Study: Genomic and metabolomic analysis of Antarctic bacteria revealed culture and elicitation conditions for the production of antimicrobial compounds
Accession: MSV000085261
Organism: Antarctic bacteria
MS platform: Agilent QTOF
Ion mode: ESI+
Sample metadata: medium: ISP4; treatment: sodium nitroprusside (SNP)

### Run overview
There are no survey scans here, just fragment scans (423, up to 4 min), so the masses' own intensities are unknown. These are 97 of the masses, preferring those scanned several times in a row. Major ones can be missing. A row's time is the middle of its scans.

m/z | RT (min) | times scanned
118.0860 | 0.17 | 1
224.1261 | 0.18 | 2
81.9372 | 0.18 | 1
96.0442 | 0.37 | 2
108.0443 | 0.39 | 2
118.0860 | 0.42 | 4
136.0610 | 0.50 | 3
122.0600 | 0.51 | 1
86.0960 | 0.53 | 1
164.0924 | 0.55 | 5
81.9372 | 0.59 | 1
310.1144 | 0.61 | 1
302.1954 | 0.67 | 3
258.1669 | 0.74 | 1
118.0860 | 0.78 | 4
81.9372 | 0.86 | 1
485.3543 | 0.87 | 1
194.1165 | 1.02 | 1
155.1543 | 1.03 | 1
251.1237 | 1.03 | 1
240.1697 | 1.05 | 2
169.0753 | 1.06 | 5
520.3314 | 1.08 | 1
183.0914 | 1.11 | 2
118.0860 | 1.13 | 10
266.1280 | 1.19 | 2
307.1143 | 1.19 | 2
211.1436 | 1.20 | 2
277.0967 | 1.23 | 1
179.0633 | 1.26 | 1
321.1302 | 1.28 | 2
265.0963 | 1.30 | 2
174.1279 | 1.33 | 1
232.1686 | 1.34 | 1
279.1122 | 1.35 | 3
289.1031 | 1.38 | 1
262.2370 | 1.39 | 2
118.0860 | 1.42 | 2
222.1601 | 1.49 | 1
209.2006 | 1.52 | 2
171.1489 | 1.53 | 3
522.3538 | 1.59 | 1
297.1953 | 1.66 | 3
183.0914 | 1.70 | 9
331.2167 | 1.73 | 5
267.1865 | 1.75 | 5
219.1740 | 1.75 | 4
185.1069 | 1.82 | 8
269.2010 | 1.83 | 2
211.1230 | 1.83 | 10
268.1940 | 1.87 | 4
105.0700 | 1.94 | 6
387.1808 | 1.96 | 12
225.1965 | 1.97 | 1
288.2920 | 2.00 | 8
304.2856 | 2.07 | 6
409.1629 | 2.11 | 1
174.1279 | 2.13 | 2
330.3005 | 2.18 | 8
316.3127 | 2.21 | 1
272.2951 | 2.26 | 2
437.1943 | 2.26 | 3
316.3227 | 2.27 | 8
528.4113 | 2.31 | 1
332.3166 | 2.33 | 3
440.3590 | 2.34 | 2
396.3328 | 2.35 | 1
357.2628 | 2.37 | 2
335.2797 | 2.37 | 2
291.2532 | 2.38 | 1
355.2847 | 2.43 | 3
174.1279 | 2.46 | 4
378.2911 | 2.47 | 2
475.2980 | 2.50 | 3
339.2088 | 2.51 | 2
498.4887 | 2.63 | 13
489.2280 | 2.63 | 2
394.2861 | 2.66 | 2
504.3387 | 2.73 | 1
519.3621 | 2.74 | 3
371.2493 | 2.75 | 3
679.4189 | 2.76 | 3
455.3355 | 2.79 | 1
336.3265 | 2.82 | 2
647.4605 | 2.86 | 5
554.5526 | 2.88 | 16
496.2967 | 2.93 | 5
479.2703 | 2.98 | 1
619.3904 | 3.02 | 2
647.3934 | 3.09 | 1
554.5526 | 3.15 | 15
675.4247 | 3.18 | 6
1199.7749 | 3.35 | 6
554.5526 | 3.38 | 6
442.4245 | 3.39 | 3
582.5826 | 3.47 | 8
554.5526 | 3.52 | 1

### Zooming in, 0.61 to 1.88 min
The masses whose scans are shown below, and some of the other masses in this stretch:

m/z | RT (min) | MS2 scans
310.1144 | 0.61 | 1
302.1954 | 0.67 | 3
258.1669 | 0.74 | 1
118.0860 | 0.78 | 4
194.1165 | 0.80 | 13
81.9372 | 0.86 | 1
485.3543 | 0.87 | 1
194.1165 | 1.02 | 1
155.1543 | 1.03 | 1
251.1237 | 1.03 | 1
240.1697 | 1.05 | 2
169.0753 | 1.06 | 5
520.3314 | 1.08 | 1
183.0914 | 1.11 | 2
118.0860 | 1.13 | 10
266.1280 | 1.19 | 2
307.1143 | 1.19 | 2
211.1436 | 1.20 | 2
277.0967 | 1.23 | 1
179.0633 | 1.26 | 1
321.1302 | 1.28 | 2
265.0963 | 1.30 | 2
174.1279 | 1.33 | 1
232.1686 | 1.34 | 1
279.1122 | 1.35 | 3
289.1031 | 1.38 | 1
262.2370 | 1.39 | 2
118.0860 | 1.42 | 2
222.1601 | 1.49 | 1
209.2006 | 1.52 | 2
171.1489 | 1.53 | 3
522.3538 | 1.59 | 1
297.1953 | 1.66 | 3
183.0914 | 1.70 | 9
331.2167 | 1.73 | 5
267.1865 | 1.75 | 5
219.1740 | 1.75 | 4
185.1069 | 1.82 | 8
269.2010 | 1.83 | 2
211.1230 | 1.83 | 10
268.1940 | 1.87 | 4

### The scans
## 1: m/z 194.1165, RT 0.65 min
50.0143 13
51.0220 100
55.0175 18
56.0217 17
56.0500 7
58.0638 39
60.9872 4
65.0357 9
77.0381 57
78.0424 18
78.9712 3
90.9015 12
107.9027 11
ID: Likely formula C11H15NO2 ([M+H]+, ion C11H16NO2+).
Peak formulas, by exact mass: 51.0220: C4H3+; 55.0175: C3H3O+; 56.0500: C3H6N+; 58.0638: C3H8N+; 77.0381: C6H5+

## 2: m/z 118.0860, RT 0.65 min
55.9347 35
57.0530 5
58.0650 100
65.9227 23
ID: Composition C5H12NO2+; not identified further.
Peak formulas, by exact mass: 58.0650: C3H8N+

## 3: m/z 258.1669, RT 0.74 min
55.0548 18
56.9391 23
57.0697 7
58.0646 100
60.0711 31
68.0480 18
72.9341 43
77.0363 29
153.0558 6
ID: Best ion formula, uncertain: C13H24NO4+. A better scan would help confirm this.
Peak formulas, by exact mass: 55.0548: C4H7+; 57.0697: C4H9+; 58.0646: C3H8N+; 68.0480: C4H6N+

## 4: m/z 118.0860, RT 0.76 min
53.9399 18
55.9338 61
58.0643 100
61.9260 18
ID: Composition C5H12NO2+; not identified further.
Peak formulas, by exact mass: 58.0643: C3H8N+

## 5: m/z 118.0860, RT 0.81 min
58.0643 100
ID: Composition C5H12NO2+; not identified further. Likely class: Carboxylic acids and derivatives.
Peak formulas, by exact mass: 58.0643: C3H8N+

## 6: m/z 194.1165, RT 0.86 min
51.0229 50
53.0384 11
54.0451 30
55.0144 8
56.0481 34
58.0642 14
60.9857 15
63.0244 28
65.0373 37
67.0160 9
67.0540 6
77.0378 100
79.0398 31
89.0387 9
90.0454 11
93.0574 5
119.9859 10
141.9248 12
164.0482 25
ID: Likely formula C11H15NO2 ([M+H]+, ion C11H16NO2+). Likely class: Benzodioxoles.
Structure candidates for C11H15NO2 [M+H]+, most likely first: 3,4-Methylenedioxy-N-methylamphetamine (MDMA), CNC(C)Cc1ccc2c(c1)OCO2 0.41; other 0.59
Peak formulas, by exact mass: 51.0229: C4H3+; 53.0384: C4H5+; 56.0481: C3H6N+; 58.0642: C3H8N+; 63.0244: C5H3+; 65.0373: C5H5+; 67.0160: C4H3O+; 67.0540: C5H7+; 77.0378: C6H5+; 89.0387: C7H5+

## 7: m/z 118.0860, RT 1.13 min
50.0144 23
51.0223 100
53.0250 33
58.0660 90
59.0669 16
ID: Composition C5H12NO2+; not identified further.
Peak formulas, by exact mass: 51.0223: C4H3+; 58.0660: C3H8N+

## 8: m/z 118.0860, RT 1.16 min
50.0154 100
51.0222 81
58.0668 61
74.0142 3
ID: Composition C5H12NO2+; not identified further.
Peak formulas, by exact mass: 51.0222: C4H3+

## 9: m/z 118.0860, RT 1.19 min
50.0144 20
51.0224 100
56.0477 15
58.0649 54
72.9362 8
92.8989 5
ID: Composition C5H12NO2+; not identified further.
Peak formulas, by exact mass: 51.0224: C4H3+; 56.0477: C3H6N+; 58.0649: C3H8N+

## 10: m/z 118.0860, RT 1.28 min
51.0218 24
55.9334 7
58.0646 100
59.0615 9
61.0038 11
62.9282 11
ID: Composition C5H12NO2+; not identified further.
Peak formulas, by exact mass: 51.0218: C4H3+; 58.0646: C3H8N+

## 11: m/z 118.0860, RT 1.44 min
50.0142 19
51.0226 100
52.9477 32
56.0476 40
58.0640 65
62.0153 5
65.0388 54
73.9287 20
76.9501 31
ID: Composition C5H12NO2+; not identified further.
Peak formulas, by exact mass: 51.0226: C4H3+; 58.0640: C3H8N+; 65.0388: C5H5+

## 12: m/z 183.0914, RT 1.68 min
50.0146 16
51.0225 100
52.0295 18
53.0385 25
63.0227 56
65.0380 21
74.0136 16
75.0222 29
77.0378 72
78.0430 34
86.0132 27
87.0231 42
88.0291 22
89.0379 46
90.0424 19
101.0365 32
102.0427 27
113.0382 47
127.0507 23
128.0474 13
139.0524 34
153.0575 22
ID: Likely formula C12H10N2 ([M+H]+, ion C12H11N2+).
Structure candidates for C12H10N2 [M+H]+, most likely first: 5,10-dihydrophenazine, c1ccc2c(c1)Nc1ccccc1N2 0.07; 9H-carbazol-3-amine, Nc1ccc2[nH]c3ccccc3c2c1 0.05; other 0.88
Peak formulas, by exact mass: 51.0225: C4H3+; 53.0385: C4H5+; 63.0227: C5H3+; 65.0380: C5H5+; 77.0378: C6H5+; 89.0379: C7H5+; 113.0382: C9H5+; 139.0524: C11H7+

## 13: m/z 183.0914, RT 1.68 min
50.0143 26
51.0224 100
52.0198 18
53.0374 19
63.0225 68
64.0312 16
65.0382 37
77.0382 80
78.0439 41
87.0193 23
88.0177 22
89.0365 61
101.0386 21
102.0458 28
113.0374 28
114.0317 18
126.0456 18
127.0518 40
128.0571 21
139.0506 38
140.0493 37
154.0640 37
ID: Likely formula C12H10N2 ([M+H]+, ion C12H11N2+).
Structure candidates for C12H10N2 [M+H]+, most likely first: 5,10-dihydrophenazine, c1ccc2c(c1)Nc1ccccc1N2 0.07; 9H-carbazol-3-amine, Nc1ccc2[nH]c3ccccc3c2c1 0.05; other 0.88
Peak formulas, by exact mass: 51.0224: C4H3+; 53.0374: C4H5+; 63.0225: C5H3+; 65.0382: C5H5+; 77.0382: C6H5+; 101.0386: C8H5+; 113.0374: C9H5+; 140.0493: C10H6N+; 154.0640: C11H8N+

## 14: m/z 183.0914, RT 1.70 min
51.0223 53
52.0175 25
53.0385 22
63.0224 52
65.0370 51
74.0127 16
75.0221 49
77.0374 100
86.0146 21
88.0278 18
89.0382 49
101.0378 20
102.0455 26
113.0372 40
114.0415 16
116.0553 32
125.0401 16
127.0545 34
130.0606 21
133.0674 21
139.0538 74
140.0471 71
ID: Likely formula C12H10N2 ([M+H]+, ion C12H11N2+).
Structure candidates for C12H10N2 [M+H]+, most likely first: 5,10-dihydrophenazine, c1ccc2c(c1)Nc1ccccc1N2 0.07; 9H-carbazol-3-amine, Nc1ccc2[nH]c3ccccc3c2c1 0.05; other 0.88
Peak formulas, by exact mass: 51.0223: C4H3+; 52.0175: C3H2N+; 53.0385: C4H5+; 63.0224: C5H3+; 65.0370: C5H5+; 77.0374: C6H5+; 89.0382: C7H5+; 101.0378: C8H5+; 113.0372: C9H5+; 127.0545: C10H7+; 139.0538: C11H7+

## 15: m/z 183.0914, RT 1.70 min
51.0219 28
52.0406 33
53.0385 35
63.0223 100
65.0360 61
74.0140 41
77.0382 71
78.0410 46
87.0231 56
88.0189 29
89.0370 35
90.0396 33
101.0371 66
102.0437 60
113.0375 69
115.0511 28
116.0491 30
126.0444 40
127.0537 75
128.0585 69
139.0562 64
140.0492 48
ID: Likely formula C12H10N2 ([M+H]+, ion C12H11N2+).
Peak formulas, by exact mass: 51.0219: C4H3+; 53.0385: C4H5+; 63.0223: C5H3+; 77.0382: C6H5+; 89.0370: C7H5+; 101.0371: C8H5+; 113.0375: C9H5+; 116.0491: C8H6N+; 127.0537: C10H7+; 140.0492: C10H6N+

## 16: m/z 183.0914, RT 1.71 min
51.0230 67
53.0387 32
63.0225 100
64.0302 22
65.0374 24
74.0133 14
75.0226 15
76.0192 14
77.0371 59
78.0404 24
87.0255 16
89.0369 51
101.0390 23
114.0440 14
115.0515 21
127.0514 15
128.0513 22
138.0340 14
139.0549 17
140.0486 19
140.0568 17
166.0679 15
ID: Likely formula C12H10N2 ([M+H]+, ion C12H11N2+).
Structure candidates for C12H10N2 [M+H]+, most likely first: 5,10-dihydrophenazine, c1ccc2c(c1)Nc1ccccc1N2 0.07; 9H-carbazol-3-amine, Nc1ccc2[nH]c3ccccc3c2c1 0.05; other 0.88
Peak formulas, by exact mass: 51.0230: C4H3+; 53.0387: C4H5+; 63.0225: C5H3+; 65.0374: C5H5+; 77.0371: C6H5+; 89.0369: C7H5+; 101.0390: C8H5+; 139.0549: C11H7+; 140.0486: C10H6N+

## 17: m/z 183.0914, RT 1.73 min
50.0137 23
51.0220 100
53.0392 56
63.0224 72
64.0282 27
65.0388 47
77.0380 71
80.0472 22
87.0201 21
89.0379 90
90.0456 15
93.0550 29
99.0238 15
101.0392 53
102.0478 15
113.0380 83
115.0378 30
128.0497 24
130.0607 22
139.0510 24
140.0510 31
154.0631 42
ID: Likely formula C12H10N2 ([M+H]+, ion C12H11N2+).
Structure candidates for C12H10N2 [M+H]+, most likely first: 5,10-dihydrophenazine, c1ccc2c(c1)Nc1ccccc1N2 0.20; 9H-carbazol-3-amine, Nc1ccc2[nH]c3ccccc3c2c1 0.05; other 0.75
Peak formulas, by exact mass: 51.0220: C4H3+; 53.0392: C4H5+; 63.0224: C5H3+; 65.0388: C5H5+; 77.0380: C6H5+; 89.0379: C7H5+; 101.0392: C8H5+; 113.0380: C9H5+; 128.0497: C9H6N+; 154.0631: C11H8N+

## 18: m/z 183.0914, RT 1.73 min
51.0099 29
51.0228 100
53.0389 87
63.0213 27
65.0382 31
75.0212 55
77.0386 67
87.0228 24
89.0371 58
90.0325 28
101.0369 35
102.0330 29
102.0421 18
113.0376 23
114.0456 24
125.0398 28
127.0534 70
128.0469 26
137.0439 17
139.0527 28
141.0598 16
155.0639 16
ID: Likely formula C12H10N2 ([M+H]+, ion C12H11N2+).
Structure candidates for C12H10N2 [M+H]+, most likely first: 5,10-dihydrophenazine, c1ccc2c(c1)Nc1ccccc1N2 0.15; other 0.85
Peak formulas, by exact mass: 51.0228: C4H3+; 53.0389: C4H5+; 63.0213: C5H3+; 65.0382: C5H5+; 77.0386: C6H5+; 89.0371: C7H5+; 90.0325: C6H4N+; 101.0369: C8H5+; 102.0330: C7H4N+; 113.0376: C9H5+; 127.0534: C10H7+; 139.0527: C11H7+

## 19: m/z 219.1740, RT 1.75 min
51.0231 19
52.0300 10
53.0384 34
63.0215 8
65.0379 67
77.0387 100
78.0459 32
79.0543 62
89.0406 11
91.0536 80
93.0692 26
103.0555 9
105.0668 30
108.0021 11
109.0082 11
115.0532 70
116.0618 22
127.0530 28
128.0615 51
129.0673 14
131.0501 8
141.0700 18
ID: Composition C15H23O+; not identified further.
Peak formulas, by exact mass: 51.0231: C4H3+; 53.0384: C4H5+; 63.0215: C5H3+; 65.0379: C5H5+; 77.0387: C6H5+; 79.0543: C6H7+; 91.0536: C7H7+; 93.0692: C7H9+; 103.0555: C8H7+; 115.0532: C9H7+

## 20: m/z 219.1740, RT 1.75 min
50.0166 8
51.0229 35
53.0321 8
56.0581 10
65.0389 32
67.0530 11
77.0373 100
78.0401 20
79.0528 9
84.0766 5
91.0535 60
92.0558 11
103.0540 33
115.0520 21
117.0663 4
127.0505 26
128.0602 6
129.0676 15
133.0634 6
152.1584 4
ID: Composition C15H23O+; not identified further.
Peak formulas, by exact mass: 51.0229: C4H3+; 65.0389: C5H5+; 67.0530: C5H7+; 77.0373: C6H5+; 79.0528: C6H7+; 91.0535: C7H7+; 103.0540: C8H7+; 133.0634: C9H9O+

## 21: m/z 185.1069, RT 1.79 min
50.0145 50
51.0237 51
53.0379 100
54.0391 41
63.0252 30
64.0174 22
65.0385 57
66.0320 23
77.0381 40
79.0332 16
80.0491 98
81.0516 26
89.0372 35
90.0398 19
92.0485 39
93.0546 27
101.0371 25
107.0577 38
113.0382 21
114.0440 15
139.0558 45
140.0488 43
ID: Likely formula C12H12N2 ([M+H]+, ion C12H13N2+).
Peak formulas, by exact mass: 51.0237: C4H3+; 53.0379: C4H5+; 64.0174: C4H2N+; 65.0385: C5H5+; 66.0320: C4H4N+; 77.0381: C6H5+; 80.0491: C5H6N+; 89.0372: C7H5+; 92.0485: C6H6N+; 101.0371: C8H5+; 113.0382: C9H5+; 140.0488: C10H6N+

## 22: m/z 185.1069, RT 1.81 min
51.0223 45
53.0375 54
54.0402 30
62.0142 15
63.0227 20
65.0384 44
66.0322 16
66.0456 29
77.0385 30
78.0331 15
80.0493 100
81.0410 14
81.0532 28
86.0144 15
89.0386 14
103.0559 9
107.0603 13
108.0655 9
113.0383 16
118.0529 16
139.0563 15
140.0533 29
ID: Likely formula C12H12N2 ([M+H]+, ion C12H13N2+).
Peak formulas, by exact mass: 51.0223: C4H3+; 53.0375: C4H5+; 63.0227: C5H3+; 65.0384: C5H5+; 66.0322: C4H4N+; 77.0385: C6H5+; 78.0331: C5H4N+; 80.0493: C5H6N+; 89.0386: C7H5+; 107.0603: C6H7N2+; 113.0383: C9H5+

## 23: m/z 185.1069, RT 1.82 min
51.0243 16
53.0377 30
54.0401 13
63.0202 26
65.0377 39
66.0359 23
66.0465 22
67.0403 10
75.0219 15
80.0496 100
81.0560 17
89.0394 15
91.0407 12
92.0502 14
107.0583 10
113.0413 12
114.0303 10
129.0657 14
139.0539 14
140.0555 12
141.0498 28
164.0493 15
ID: Likely formula C12H12N2 ([M+H]+, ion C12H13N2+).
Peak formulas, by exact mass: 51.0243: C4H3+; 53.0377: C4H5+; 65.0377: C5H5+; 80.0496: C5H6N+; 89.0394: C7H5+; 92.0502: C6H6N+; 139.0539: C11H7+

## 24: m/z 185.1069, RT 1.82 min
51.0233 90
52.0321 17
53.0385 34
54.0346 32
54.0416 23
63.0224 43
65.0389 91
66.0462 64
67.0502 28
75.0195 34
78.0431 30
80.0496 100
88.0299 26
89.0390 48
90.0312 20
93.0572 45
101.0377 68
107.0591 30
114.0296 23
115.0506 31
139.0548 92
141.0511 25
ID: Likely formula C12H12N2 ([M+H]+, ion C12H13N2+).
Structure candidates for C12H12N2 [M+H]+, most likely first: N-Phenyl-1,4-benzenediamine, Nc1ccc(Nc2ccccc2)cc1 0.09; N-[(Z)-1H-pyridin-2-ylidenemethyl]aniline, C1=CNC(=CNc2ccccc2)C=C1 0.07; other 0.84
Peak formulas, by exact mass: 51.0233: C4H3+; 53.0385: C4H5+; 54.0346: C3H4N+; 63.0224: C5H3+; 65.0389: C5H5+; 80.0496: C5H6N+; 89.0390: C7H5+; 101.0377: C8H5+; 107.0591: C6H7N2+; 139.0548: C11H7+

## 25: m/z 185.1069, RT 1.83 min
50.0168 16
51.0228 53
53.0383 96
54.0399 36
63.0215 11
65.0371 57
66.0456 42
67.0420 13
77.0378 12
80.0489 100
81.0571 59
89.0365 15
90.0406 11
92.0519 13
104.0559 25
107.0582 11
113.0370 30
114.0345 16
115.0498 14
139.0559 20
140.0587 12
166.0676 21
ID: Likely formula C12H12N2 ([M+H]+, ion C12H13N2+).
Peak formulas, by exact mass: 51.0228: C4H3+; 53.0383: C4H5+; 63.0215: C5H3+; 65.0371: C5H5+; 77.0378: C6H5+; 80.0489: C5H6N+; 113.0370: C9H5+

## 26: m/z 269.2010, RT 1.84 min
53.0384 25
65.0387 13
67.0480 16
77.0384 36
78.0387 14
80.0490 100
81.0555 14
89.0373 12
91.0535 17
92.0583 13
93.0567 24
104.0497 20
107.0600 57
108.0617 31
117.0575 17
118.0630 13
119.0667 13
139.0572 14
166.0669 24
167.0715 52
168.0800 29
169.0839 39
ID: Likely formula C18H24N2 ([M+H]+, ion C18H25N2+). Likely class: Organonitrogen compounds.
Peak formulas, by exact mass: 53.0384: C4H5+; 65.0387: C5H5+; 77.0384: C6H5+; 80.0490: C5H6N+; 89.0373: C7H5+; 91.0535: C7H7+; 104.0497: C7H6N+; 107.0600: C6H7N2+; 168.0800: C12H10N+

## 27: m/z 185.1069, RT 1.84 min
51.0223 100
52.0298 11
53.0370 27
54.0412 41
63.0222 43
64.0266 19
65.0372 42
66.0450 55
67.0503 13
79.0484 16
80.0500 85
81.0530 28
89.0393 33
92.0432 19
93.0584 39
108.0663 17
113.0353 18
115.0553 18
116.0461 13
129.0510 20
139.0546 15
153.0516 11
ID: Likely formula C12H12N2 ([M+H]+, ion C12H13N2+).
Peak formulas, by exact mass: 51.0223: C4H3+; 53.0370: C4H5+; 63.0222: C5H3+; 65.0372: C5H5+; 80.0500: C5H6N+; 89.0393: C7H5+; 115.0553: C9H7+; 139.0546: C11H7+

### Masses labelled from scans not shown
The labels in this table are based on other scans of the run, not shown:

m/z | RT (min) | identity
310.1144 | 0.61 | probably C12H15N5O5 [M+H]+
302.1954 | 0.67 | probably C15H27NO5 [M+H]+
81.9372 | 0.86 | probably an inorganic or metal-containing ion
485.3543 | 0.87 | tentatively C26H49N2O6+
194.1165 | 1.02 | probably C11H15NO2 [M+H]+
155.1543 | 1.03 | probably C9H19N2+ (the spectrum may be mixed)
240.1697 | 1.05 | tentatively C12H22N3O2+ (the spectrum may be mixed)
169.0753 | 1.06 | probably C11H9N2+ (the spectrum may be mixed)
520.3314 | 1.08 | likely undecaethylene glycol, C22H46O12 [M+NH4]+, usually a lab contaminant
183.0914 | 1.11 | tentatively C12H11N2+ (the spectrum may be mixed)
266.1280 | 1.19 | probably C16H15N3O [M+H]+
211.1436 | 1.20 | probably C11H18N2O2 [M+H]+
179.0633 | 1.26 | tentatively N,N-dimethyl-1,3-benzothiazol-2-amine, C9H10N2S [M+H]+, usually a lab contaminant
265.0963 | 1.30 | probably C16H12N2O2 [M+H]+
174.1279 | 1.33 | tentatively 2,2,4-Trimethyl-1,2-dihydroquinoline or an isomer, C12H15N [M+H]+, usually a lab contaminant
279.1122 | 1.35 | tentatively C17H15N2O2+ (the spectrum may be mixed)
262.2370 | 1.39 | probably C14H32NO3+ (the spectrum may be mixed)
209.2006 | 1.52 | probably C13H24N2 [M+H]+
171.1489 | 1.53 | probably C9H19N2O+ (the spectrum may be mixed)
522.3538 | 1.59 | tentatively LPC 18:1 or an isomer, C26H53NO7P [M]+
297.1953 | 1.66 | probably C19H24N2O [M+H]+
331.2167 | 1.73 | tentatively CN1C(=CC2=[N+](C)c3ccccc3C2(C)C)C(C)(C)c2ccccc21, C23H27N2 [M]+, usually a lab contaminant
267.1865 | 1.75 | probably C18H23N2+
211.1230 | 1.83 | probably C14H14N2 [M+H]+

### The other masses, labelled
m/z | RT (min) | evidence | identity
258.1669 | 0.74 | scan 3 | tentatively C13H24NO4+
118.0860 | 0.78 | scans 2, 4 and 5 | C5H12NO2+
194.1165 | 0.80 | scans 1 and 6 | probably C11H15NO2 [M+H]+
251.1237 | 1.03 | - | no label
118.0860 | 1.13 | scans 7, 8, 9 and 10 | C5H12NO2+
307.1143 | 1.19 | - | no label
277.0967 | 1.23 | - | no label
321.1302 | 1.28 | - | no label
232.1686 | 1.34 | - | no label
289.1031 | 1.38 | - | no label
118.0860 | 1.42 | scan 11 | C5H12NO2+
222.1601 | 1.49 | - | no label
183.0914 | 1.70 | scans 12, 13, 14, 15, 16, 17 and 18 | probably C12H10N2 [M+H]+
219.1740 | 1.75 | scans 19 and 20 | C15H23O+
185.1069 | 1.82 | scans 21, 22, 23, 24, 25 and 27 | probably C12H12N2 [M+H]+
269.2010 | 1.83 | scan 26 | probably C18H24N2 [M+H]+
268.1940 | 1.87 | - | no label